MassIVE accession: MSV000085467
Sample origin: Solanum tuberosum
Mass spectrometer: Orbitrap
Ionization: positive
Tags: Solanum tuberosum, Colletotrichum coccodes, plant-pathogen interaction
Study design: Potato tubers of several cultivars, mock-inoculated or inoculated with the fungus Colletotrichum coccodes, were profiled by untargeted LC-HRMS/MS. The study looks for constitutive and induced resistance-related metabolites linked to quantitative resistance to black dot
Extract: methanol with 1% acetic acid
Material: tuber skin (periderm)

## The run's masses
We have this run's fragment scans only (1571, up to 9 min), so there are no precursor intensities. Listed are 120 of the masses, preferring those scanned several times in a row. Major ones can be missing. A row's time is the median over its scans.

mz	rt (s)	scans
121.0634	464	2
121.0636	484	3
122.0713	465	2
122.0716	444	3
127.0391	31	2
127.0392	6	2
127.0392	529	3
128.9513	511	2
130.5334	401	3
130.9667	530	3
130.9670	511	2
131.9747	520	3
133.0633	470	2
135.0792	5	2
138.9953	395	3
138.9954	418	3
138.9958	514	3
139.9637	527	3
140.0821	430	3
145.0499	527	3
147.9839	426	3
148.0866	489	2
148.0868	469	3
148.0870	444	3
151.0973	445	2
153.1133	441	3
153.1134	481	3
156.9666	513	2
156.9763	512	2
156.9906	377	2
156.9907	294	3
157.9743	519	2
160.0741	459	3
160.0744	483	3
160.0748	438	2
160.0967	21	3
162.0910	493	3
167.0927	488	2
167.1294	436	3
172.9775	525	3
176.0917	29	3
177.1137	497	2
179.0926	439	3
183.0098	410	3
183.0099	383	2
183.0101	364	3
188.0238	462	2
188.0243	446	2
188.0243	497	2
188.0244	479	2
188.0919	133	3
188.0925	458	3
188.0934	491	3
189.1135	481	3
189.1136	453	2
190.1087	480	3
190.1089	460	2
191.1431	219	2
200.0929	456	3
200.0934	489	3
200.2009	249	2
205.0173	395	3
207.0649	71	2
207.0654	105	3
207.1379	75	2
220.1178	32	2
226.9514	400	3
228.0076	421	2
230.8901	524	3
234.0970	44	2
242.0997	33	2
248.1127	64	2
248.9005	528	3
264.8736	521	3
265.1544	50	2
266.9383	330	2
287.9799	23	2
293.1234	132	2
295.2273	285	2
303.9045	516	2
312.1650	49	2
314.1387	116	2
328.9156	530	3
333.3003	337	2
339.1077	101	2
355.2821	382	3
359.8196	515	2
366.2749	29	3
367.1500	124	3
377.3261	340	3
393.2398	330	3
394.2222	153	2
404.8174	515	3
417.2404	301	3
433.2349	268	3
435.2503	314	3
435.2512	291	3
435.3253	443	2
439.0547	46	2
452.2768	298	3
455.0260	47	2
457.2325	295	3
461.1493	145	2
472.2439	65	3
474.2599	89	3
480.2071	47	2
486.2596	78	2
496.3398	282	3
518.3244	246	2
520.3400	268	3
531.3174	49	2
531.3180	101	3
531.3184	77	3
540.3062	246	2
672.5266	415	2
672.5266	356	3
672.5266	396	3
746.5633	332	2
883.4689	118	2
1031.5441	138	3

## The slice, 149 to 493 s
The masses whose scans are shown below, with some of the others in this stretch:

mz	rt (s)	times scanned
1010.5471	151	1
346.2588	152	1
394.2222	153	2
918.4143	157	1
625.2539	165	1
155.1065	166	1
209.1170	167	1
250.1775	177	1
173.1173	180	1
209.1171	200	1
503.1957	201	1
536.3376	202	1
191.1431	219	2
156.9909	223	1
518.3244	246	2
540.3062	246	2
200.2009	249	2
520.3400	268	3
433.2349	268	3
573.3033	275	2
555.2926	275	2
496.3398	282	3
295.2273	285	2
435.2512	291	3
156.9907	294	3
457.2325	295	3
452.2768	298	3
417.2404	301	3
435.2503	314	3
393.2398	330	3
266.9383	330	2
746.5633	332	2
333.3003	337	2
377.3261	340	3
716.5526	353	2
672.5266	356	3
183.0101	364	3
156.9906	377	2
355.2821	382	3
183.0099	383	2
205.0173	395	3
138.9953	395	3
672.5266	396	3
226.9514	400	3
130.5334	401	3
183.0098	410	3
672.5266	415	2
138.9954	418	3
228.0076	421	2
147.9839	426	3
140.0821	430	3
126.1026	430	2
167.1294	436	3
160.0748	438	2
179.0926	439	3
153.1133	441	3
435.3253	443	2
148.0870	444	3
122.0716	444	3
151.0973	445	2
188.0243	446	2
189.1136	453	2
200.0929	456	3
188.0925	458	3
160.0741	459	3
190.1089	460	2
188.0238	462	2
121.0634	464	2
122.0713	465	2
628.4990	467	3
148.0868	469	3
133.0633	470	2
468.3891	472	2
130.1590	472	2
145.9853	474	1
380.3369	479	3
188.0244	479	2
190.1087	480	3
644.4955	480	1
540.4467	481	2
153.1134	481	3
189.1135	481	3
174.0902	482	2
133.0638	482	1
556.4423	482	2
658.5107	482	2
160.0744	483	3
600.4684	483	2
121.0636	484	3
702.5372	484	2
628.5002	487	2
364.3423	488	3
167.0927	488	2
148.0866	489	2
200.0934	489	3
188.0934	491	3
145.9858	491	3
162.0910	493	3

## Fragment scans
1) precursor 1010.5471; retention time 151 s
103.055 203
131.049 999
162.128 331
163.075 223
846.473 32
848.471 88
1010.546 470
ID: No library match. No confident formula. By mass alone: 162.128 C11H16N+, 103.055 C8H7+.

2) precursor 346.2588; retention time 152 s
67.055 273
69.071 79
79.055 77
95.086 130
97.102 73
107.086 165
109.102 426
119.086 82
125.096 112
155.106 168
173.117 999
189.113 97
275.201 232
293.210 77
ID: C18H36NO5+; most likely C18H32O5 as [M+NH4]+. No structure assigned. Estimated probability 0.86.
Assigned peaks: 293.210 = C18H29O3+; 275.201 = C18H27O2+; 189.113 = C9H17O4+; 173.117 = C9H17O3+; 155.106 = C9H15O2+; 125.096 = C8H13O+; 119.086 = C9H11+; 109.102 = C8H13+; 107.086 = C8H11+; 97.102 = C7H13+; 95.086 = C7H11+; 79.055 = C6H7+; 69.071 = C5H9+; 67.055 = C5H7+

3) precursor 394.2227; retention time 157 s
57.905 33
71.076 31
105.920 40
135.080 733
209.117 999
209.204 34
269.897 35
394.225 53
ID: Likely Bisphenol A bis(2,3-dihydroxypropyl) ether, CC(C)(c1ccc(OCC(O)CO)cc1)c1ccc(OCC(O)CO)cc1 (C21H28O6, [M+NH4]+). Estimated probability 0.79. Likely class: Benzene and substituted derivatives.
Possible structures for C21H28O6 [M+NH4]+ (probability): Bisphenol A bis(2,3-dihydroxypropyl) ether, CC(C)(c1ccc(OCC(O)CO)cc1)c1ccc(OCC(O)CO)cc1 79%; CC(C)(c1ccc(OCCOCO)cc1)c1ccc(OCCOCO)cc1 5%; none of these 16%
Assigned peaks: 394.225 = precursor; 209.117 = C12H17O3+; 135.080 = C9H11O+

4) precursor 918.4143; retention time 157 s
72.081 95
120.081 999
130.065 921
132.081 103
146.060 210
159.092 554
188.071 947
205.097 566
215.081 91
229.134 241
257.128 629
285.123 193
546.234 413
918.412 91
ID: C48H56N9O10+; most likely C48H55N9O10 as [M+H]+. No structure assigned. Estimated probability 0.75.
Assigned peaks: 918.412 = precursor; 285.123 = C16H17N2O3+; 257.128 = C15H17N2O2+; 229.134 = C14H17N2O+; 215.081 = C12H11N2O2+; 205.097 = C11H13N2O2+; 188.071 = C11H10NO2+; 159.092 = C10H11N2+; 146.060 = C9H8NO+; 132.081 = C9H10N+; 130.065 = C9H8N+; 120.081 = C8H10N+; 72.081 = C4H10N+

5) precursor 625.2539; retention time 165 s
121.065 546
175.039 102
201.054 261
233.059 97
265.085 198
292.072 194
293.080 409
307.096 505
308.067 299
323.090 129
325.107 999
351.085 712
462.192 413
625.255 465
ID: [M+H]+ of C36H36N2O8; probably Grossamide or its isomer, COc1cc(C2Oc3c(OC)cc(C=CC(=O)NCCc4ccc(O)cc4)cc3C2C(=O)NCCc2ccc(O)cc2)ccc1O or a near isomer. Estimated probability 0.85. Likely class: 2-arylbenzofuran flavonoids.
Possible structures for C36H36N2O8 [M+H]+ (probability): Grossamide or its isomer, COc1cc(C2Oc3c(OC)cc(C=CC(=O)NCCc4ccc(O)cc4)cc3C2C(=O)NCCc2ccc(O)cc2)ccc1O 36%; COc1cc(C=C(C(=O)NCCc2ccc(O)cc2)C(=Cc2ccc(O)c(OC)c2)C(=O)NCCc2ccc(O)cc2)ccc1O 5%; COc1cc(O)cc(C2Oc3c(OC)cc(C=CC(=O)NCCc4ccc(O)cc4)cc3C2C(=O)NCCc2ccc(O)cc2)c1 3%; none of these 56%
Assigned peaks: 625.255 = precursor; 462.192 = C27H28NO6+; 351.085 = C20H15O6+; 325.107 = C19H17O5+; 308.067 = C18H12O5+•; 307.096 = C19H15O4+; 293.080 = C18H13O4+; 292.072 = C18H12O4+•; 265.085 = C17H13O3+; 233.059 = C16H9O2+; 201.054 = C12H9O3+; 175.039 = C10H7O3+; 121.065 = C8H9O+

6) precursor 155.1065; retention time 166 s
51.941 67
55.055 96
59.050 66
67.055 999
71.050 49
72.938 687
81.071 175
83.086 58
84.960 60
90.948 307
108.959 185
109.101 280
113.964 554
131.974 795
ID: C9H15O2+; most likely C9H14O2 as [M+H]+. No structure assigned. Some main peaks are unassigned, so the spectrum may be mixed.

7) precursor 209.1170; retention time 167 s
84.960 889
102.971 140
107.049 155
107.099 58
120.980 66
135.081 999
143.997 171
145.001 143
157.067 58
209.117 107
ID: Composition C12H17O3+; not identified further. Possibly formed in the source. Some main peaks are unassigned, so the spectrum may be mixed.

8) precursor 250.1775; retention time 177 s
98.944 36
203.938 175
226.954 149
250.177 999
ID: Composition C13H25NNaO2+; not identified further. This ion alone may not settle the call.

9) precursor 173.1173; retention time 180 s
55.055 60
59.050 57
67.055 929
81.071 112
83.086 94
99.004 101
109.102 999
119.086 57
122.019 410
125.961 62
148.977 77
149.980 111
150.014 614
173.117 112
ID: C9H17O3+; most likely C9H16O3 as [M+H]+. No structure assigned. Estimated probability 0.86.
Assigned peaks: 173.117 = precursor; 119.086 = C9H11+; 109.102 = C8H13+; 83.086 = C6H11+; 81.071 = C6H9+; 67.055 = C5H7+; 59.050 = C3H7O+; 55.055 = C4H7+

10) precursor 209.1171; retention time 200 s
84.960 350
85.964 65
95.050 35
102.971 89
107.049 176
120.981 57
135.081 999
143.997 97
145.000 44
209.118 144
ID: Ion formula probably C12H17O3+. This spectrum alone may not be enough to confirm it. Estimated probability 0.84.
Assigned peaks: 209.118 = precursor; 135.081 = C9H11O+; 107.049 = C7H7O+

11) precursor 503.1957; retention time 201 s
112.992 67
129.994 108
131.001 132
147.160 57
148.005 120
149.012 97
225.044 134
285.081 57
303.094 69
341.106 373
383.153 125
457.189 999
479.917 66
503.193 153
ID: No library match. No confident formula. Mass differences fit CH2O2 to 457.189. By mass alone: 147.160 C6H19N4+.

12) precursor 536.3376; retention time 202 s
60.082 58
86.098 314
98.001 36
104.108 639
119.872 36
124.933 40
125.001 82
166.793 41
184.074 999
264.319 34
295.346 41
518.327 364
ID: A weak lead: LPC 18:2;O, C26H50NO8P, [M+H]+. Estimated probability 0.95.
Assigned peaks: 518.327 = C26H49NO7P+; 184.074 = C5H15NO4P+; 125.001 = C2H6O4P+; 104.108 = C5H14NO+

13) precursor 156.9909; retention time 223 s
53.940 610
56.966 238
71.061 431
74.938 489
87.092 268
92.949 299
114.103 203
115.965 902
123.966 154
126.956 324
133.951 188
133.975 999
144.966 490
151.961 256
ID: Reads as inorganic or metal-containing ion. Estimated probability 0.80.

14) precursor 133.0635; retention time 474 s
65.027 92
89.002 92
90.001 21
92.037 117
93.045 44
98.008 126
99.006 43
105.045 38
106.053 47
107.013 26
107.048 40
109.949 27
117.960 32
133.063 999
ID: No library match. No confident formula. Mass differences fit HCN to 106.053. By mass alone: 105.045 C6H5N2+, 93.045 C5H5N2+.

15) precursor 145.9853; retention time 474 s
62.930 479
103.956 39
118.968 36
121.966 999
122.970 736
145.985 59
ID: Reads as inorganic or metal-containing ion. Estimated probability 0.80.

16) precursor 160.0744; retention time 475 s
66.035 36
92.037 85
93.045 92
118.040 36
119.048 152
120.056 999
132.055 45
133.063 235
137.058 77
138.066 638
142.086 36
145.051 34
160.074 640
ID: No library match. No confident formula. Mass differences fit HCN to 133.063. By mass alone: 120.056 C6H6N3+, 93.045 C5H5N2+.

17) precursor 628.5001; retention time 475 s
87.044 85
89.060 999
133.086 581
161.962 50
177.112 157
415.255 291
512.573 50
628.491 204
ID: Tentatively CCCCCCCCCCCCCCOCCOCCOCCOCCOCCOCCOCCOCCOCCO or a related isomer (C32H66O10, [M+NH4]+). Estimated probability 0.66. Likely class: Organooxygen compounds.
Assigned peaks: 415.255 = C18H39O10+; 177.112 = C8H17O4+; 133.086 = C6H13O3+; 89.060 = C4H9O2+; 87.044 = C4H7O2+

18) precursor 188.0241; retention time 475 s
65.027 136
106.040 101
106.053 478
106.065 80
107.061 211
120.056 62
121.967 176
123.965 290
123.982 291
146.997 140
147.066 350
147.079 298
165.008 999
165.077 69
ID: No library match. No confident formula. By mass alone: 120.056 C6H6N3+, 107.061 C6H7N2+.

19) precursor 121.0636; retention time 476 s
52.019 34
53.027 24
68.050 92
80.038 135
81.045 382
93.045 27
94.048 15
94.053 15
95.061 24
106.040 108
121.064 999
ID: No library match. No confident formula. By mass alone: 93.045 C5H5N2+, 81.045 C4H5N2+, 68.050 C4H6N+, 52.019 C3H2N+.

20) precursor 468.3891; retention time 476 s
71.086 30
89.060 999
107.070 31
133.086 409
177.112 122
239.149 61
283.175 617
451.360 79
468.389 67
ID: C24H54NO7+; most likely C24H50O7 as [M+NH4]+. No structure assigned. Estimated probability 0.84. Likely class: Organooxygen compounds.
Possible structures for C24H50O7 [M+NH4]+ (probability): Hexaethylene glycol monododecyl ether, CCCCCCCCCCCCOCCOCCOCCOCCOCCOCCO 38%; CCCCCCCCCCC(C)OCCOCCOCCOCCOCCOCCO (in silico) 5%; none of these 57%
Assigned peaks: 468.389 = precursor; 283.175 = C12H27O7+; 239.149 = C10H23O6+

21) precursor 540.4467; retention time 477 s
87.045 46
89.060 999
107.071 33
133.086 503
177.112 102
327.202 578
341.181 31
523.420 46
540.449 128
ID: Tentatively CCCCCCCCCCCCCCOCCOCCOCCOCCOCCOCCOCCO or a related isomer (C28H58O8, [M+NH4]+). Estimated probability 0.61. Likely class: Organooxygen compounds.
Assigned peaks: 540.449 = precursor; 523.420 = C28H59O8+; 327.202 = C14H31O8+; 87.045 = C4H7O2+

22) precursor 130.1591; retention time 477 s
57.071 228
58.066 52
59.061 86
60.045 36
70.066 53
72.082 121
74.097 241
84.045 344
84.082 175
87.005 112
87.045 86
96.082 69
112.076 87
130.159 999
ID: Composition C8H20N+; not identified further.

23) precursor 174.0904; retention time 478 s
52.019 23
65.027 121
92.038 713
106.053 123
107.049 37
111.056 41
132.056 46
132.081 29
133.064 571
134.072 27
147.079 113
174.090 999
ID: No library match. No confident formula. Mass differences fit HCN to 147.079.

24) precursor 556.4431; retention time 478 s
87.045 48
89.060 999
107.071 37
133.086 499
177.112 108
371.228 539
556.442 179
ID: [M+NH4]+ of C28H58O9; probably Octaethylene glycol monododecyl ether, CCCCCCCCCCCCOCCOCCOCCOCCOCCOCCOCCOCCO or a near isomer. Estimated probability 0.74. Likely class: Organooxygen compounds.
Assigned peaks: 556.442 = precursor; 371.228 = C16H35O9+; 177.112 = C8H17O4+; 133.086 = C6H13O3+; 89.060 = C4H9O2+; 87.045 = C4H7O2+

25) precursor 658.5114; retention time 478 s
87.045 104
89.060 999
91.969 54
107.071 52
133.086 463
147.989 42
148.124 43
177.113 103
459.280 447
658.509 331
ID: C33H72NO11+; most likely C33H68O11 as [M+NH4]+. No structure assigned. Estimated probability 0.78. Likely class: Organooxygen compounds.
Possible structures for C33H68O11 [M+NH4]+ (probability): C13-Alcohol-10-ethoxylate, CCCCCCCCCCCCCOCCOCCOCCOCCOCCOCCOCCOCCOCCOCCO 23%; CCCCCCCCCCCC(C)OCCOCCOCCOCCOCCOCCOCCOCCOCCOCCO 20%; CC(C)CCCCCCCCCCOCCOCCOCCOCCOCCOCCOCCOCCOCCOCCO 5%; none of these 52%
Assigned peaks: 658.509 = precursor; 459.280 = C20H43O11+; 177.113 = C8H17O4+; 133.086 = C6H13O3+; 107.071 = C4H11O3+; 89.060 = C4H9O2+; 87.045 = C4H7O2+

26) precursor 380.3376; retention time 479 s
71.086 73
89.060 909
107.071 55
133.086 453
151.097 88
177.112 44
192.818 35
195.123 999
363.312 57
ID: Tentatively 3,6,9,12-Tetraoxatetracosan-1-ol, CCCCCCCCCCCCOCCOCCOCCOCCO or a related isomer (C20H42O5, [M+NH4]+). Estimated probability 0.69. Likely class: Organooxygen compounds.
Assigned peaks: 363.312 = C20H43O5+; 195.123 = C8H19O5+; 151.097 = C6H15O4+; 107.071 = C4H11O3+; 71.086 = C5H11+

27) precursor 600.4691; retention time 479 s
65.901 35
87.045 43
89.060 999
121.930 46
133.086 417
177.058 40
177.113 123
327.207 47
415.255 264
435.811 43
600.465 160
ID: [M+NH4]+ of C30H62O10; probably Polidocanol, CCCCCCCCCCCCOCCOCCOCCOCCOCCOCCOCCOCCOCCO or a near isomer. Estimated probability 0.85. Likely class: Organooxygen compounds.
Assigned peaks: 600.465 = precursor; 415.255 = C18H39O10+; 177.113 = C8H17O4+; 133.086 = C6H13O3+; 89.060 = C4H9O2+; 87.045 = C4H7O2+

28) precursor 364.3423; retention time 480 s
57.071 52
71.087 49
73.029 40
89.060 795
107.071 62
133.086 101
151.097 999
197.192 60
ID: Tentatively 2-[2-(2-tetradecoxyethoxy)ethoxy]ethanol, CCCCCCCCCCCCCCOCCOCCOCCO or a related isomer (C20H42O4, [M+NH4]+). Estimated probability 0.59. Likely class: Organooxygen compounds.
Assigned peaks: 151.097 = C6H15O4+; 107.071 = C4H11O3+; 71.087 = C5H11+; 57.071 = C4H9+

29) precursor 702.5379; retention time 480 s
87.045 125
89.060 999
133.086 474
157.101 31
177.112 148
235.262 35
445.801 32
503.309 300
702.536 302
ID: Ion formula probably C35H76NO12+. Estimated probability 0.58.
Possible structures for C35H72O12 [M+NH4]+ (probability): CCCCCCCCCCCCCOCCOCCOCCOCCOCCOCCOCCOCCOCCOCCOCCO 41%; none of these 59%
Assigned peaks: 702.536 = precursor; 503.309 = C22H47O12+; 177.112 = C8H17O4+; 133.086 = C6H13O3+; 89.060 = C4H9O2+; 87.045 = C4H7O2+

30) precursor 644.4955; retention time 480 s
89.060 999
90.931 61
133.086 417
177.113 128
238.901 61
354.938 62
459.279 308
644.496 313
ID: C32H70NO11+; most likely C32H66O11 as [M+NH4]+. No structure assigned. Estimated probability 0.88. Likely class: Organooxygen compounds.
Possible structures for C32H66O11 [M+NH4]+ (probability): CCCCCCCCCCCCOCCOCCOCCOCCOCCOCCOCCOCCOCCOCCO 37%; CC(C)CC(C)CC(CC(C)C)OCCOCCOCCOCCOCCOCCOCCOCCOCCOCCO 6%; CCCCCCCCCCC(C)OCCOCCOCCOCCOCCOCCOCCOCCOCCOCCO (in silico) 4%; none of these 53%
Assigned peaks: 644.496 = precursor; 459.279 = C20H43O11+; 177.113 = C8H17O4+; 133.086 = C6H13O3+; 89.060 = C4H9O2+

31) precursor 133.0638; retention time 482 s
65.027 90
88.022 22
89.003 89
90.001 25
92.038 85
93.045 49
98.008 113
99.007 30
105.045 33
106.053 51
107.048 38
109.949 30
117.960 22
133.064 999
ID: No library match. No confident formula. Mass differences fit HCN to 106.053. By mass alone: 105.045 C6H5N2+.

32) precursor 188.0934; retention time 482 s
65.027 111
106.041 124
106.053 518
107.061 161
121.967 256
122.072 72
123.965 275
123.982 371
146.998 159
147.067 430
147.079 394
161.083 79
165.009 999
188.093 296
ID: Ion formula probably C9H10N5+. This spectrum alone may not be enough to confirm it.

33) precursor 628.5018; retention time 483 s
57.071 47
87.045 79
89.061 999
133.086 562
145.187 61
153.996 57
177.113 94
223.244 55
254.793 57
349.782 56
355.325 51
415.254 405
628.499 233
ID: Tentatively CCCCCCCCCCCCCCOCCOCCOCCOCCOCCOCCOCCOCCOCCO or a related isomer (C32H66O10, [M+NH4]+). Estimated probability 0.65. Likely class: Organooxygen compounds.
Assigned peaks: 628.499 = precursor; 415.254 = C18H39O10+; 177.113 = C8H17O4+; 133.086 = C6H13O3+; 89.061 = C4H9O2+; 87.045 = C4H7O2+; 57.071 = C4H9+

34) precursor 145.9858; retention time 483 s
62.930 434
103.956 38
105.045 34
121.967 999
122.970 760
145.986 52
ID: Reads as inorganic or metal-containing ion. Estimated probability 0.80.

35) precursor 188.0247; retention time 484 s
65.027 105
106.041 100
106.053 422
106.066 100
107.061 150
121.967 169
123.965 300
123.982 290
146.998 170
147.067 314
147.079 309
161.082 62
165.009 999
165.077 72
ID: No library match. No confident formula.

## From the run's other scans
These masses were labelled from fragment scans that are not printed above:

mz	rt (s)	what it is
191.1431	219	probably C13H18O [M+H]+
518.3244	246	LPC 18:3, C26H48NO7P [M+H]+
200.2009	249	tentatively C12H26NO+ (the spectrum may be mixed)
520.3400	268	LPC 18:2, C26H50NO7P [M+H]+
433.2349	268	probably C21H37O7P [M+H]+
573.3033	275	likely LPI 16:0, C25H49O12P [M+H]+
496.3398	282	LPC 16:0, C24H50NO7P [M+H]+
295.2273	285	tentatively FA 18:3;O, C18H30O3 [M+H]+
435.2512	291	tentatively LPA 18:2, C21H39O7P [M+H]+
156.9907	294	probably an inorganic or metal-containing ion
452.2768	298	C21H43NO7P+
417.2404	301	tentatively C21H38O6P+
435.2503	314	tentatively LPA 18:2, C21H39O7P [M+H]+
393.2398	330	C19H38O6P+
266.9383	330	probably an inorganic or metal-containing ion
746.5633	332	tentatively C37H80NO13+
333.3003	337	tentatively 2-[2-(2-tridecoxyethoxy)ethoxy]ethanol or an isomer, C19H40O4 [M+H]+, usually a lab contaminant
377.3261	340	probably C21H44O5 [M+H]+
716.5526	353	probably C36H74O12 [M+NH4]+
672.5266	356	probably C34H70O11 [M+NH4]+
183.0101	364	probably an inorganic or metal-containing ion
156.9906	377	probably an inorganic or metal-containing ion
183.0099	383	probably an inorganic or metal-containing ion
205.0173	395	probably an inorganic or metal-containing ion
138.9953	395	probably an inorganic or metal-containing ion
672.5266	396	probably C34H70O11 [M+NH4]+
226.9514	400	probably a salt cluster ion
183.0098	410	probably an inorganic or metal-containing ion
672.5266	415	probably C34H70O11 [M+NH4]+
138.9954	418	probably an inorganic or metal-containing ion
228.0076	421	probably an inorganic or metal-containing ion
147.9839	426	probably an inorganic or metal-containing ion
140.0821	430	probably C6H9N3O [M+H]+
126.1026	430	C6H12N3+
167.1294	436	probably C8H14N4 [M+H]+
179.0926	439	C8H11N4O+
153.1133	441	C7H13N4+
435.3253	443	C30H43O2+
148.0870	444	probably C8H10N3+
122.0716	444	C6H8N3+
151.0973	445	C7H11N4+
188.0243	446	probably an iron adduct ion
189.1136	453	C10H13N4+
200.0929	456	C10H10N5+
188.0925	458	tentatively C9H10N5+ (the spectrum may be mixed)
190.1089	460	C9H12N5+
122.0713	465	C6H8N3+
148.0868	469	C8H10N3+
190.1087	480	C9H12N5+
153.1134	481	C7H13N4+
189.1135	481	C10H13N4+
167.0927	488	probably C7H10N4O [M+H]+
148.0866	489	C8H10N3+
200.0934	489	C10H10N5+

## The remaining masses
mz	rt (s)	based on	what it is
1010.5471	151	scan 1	unknown
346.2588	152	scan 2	probably C18H32O5 [M+NH4]+
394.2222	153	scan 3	likely Bisphenol A bis(2,3-dihydroxypropyl) ether, C21H28O6 [M+NH4]+, usually a lab contaminant
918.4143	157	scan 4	probably C48H55N9O10 [M+H]+
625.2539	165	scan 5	likely Grossamide or its isomer, C36H36N2O8 [M+H]+
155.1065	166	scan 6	probably C9H14O2 [M+H]+ (the spectrum may be mixed)
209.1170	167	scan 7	probably C12H17O3+ (the spectrum may be mixed)
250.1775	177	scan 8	probably C13H25NNaO2+
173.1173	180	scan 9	probably C9H16O3 [M+H]+
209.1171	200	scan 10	tentatively C12H17O3+
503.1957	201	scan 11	unknown
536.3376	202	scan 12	tentatively LPC 18:2;O, C26H50NO8P [M+H]+
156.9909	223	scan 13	probably an inorganic or metal-containing ion
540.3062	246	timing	probably [M+Na]+ of the molecule that gives 518.3244 (LPC 18:3)
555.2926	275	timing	probably [M+H-H2O]+ of the molecule that gives 573.3033 (likely LPI 16:0)
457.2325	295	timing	probably [M+Na]+ of the molecule that gives 435.2512 (tentatively LPA 18:2)
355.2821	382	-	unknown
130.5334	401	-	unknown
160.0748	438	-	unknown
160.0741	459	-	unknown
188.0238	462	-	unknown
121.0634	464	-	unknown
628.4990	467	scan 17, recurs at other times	tentatively CCCCCCCCCCCCCCOCCOCCOCCOCCOCCOCCOCCOCCOCCO or an isomer, C32H66O10 [M+NH4]+, usually a lab contaminant (perhaps background, or a peak's tail)
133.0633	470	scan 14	unknown
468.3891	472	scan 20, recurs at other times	probably C24H50O7 [M+NH4]+ (perhaps background, or a peak's tail)
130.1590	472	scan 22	probably C8H20N+
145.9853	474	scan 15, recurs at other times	probably an inorganic or metal-containing ion (perhaps background, or a peak's tail)
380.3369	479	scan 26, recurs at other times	tentatively 3,6,9,12-Tetraoxatetracosan-1-ol or an isomer, C20H42O5 [M+NH4]+, usually a lab contaminant (perhaps background, or a peak's tail)
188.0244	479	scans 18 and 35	unknown
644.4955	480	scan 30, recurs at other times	probably C32H66O11 [M+NH4]+ (perhaps background, or a peak's tail)
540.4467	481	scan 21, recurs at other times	tentatively CCCCCCCCCCCCCCOCCOCCOCCOCCOCCOCCOCCO or an isomer, C28H58O8 [M+NH4]+, usually a lab contaminant (perhaps background, or a peak's tail)
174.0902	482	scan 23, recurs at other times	unknown (perhaps background, or a peak's tail)
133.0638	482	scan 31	unknown
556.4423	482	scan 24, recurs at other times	likely Octaethylene glycol monododecyl ether or an isomer, C28H58O9 [M+NH4]+, usually a lab contaminant (perhaps background, or a peak's tail)
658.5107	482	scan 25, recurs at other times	probably C33H68O11 [M+NH4]+ (perhaps background, or a peak's tail)
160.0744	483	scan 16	unknown
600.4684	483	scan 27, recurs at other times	likely Polidocanol or an isomer, C30H62O10 [M+NH4]+, usually a lab contaminant (perhaps background, or a peak's tail)
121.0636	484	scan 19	unknown
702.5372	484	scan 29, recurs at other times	tentatively C35H76NO12+ (perhaps background, or a peak's tail)
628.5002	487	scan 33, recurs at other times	tentatively CCCCCCCCCCCCCCOCCOCCOCCOCCOCCOCCOCCOCCOCCO or an isomer, C32H66O10 [M+NH4]+, usually a lab contaminant (perhaps background, or a peak's tail)
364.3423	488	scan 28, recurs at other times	tentatively 2-[2-(2-tetradecoxyethoxy)ethoxy]ethanol or an isomer, C20H42O4 [M+NH4]+, usually a lab contaminant (perhaps background, or a peak's tail)
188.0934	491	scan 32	tentatively C9H10N5+
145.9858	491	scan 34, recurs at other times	probably an inorganic or metal-containing ion (perhaps background, or a peak's tail)
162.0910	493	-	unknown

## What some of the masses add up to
- At 246 s, 2 masses probably come from one molecule, LPC 18:3 (C26H48NO7P): 518.3244 [M+H]+ and 540.3062 [M+Na]+.
- At 275 s, 2 masses probably come from one molecule, likely LPI 16:0 (C25H49O12P): 573.3033 [M+H]+ and 555.2926 [M+H-H2O]+.
- At 291 s, 2 masses probably come from one molecule, tentatively LPA 18:2 (C21H39O7P): 435.2512 [M+H]+ and 457.2325 [M+Na]+.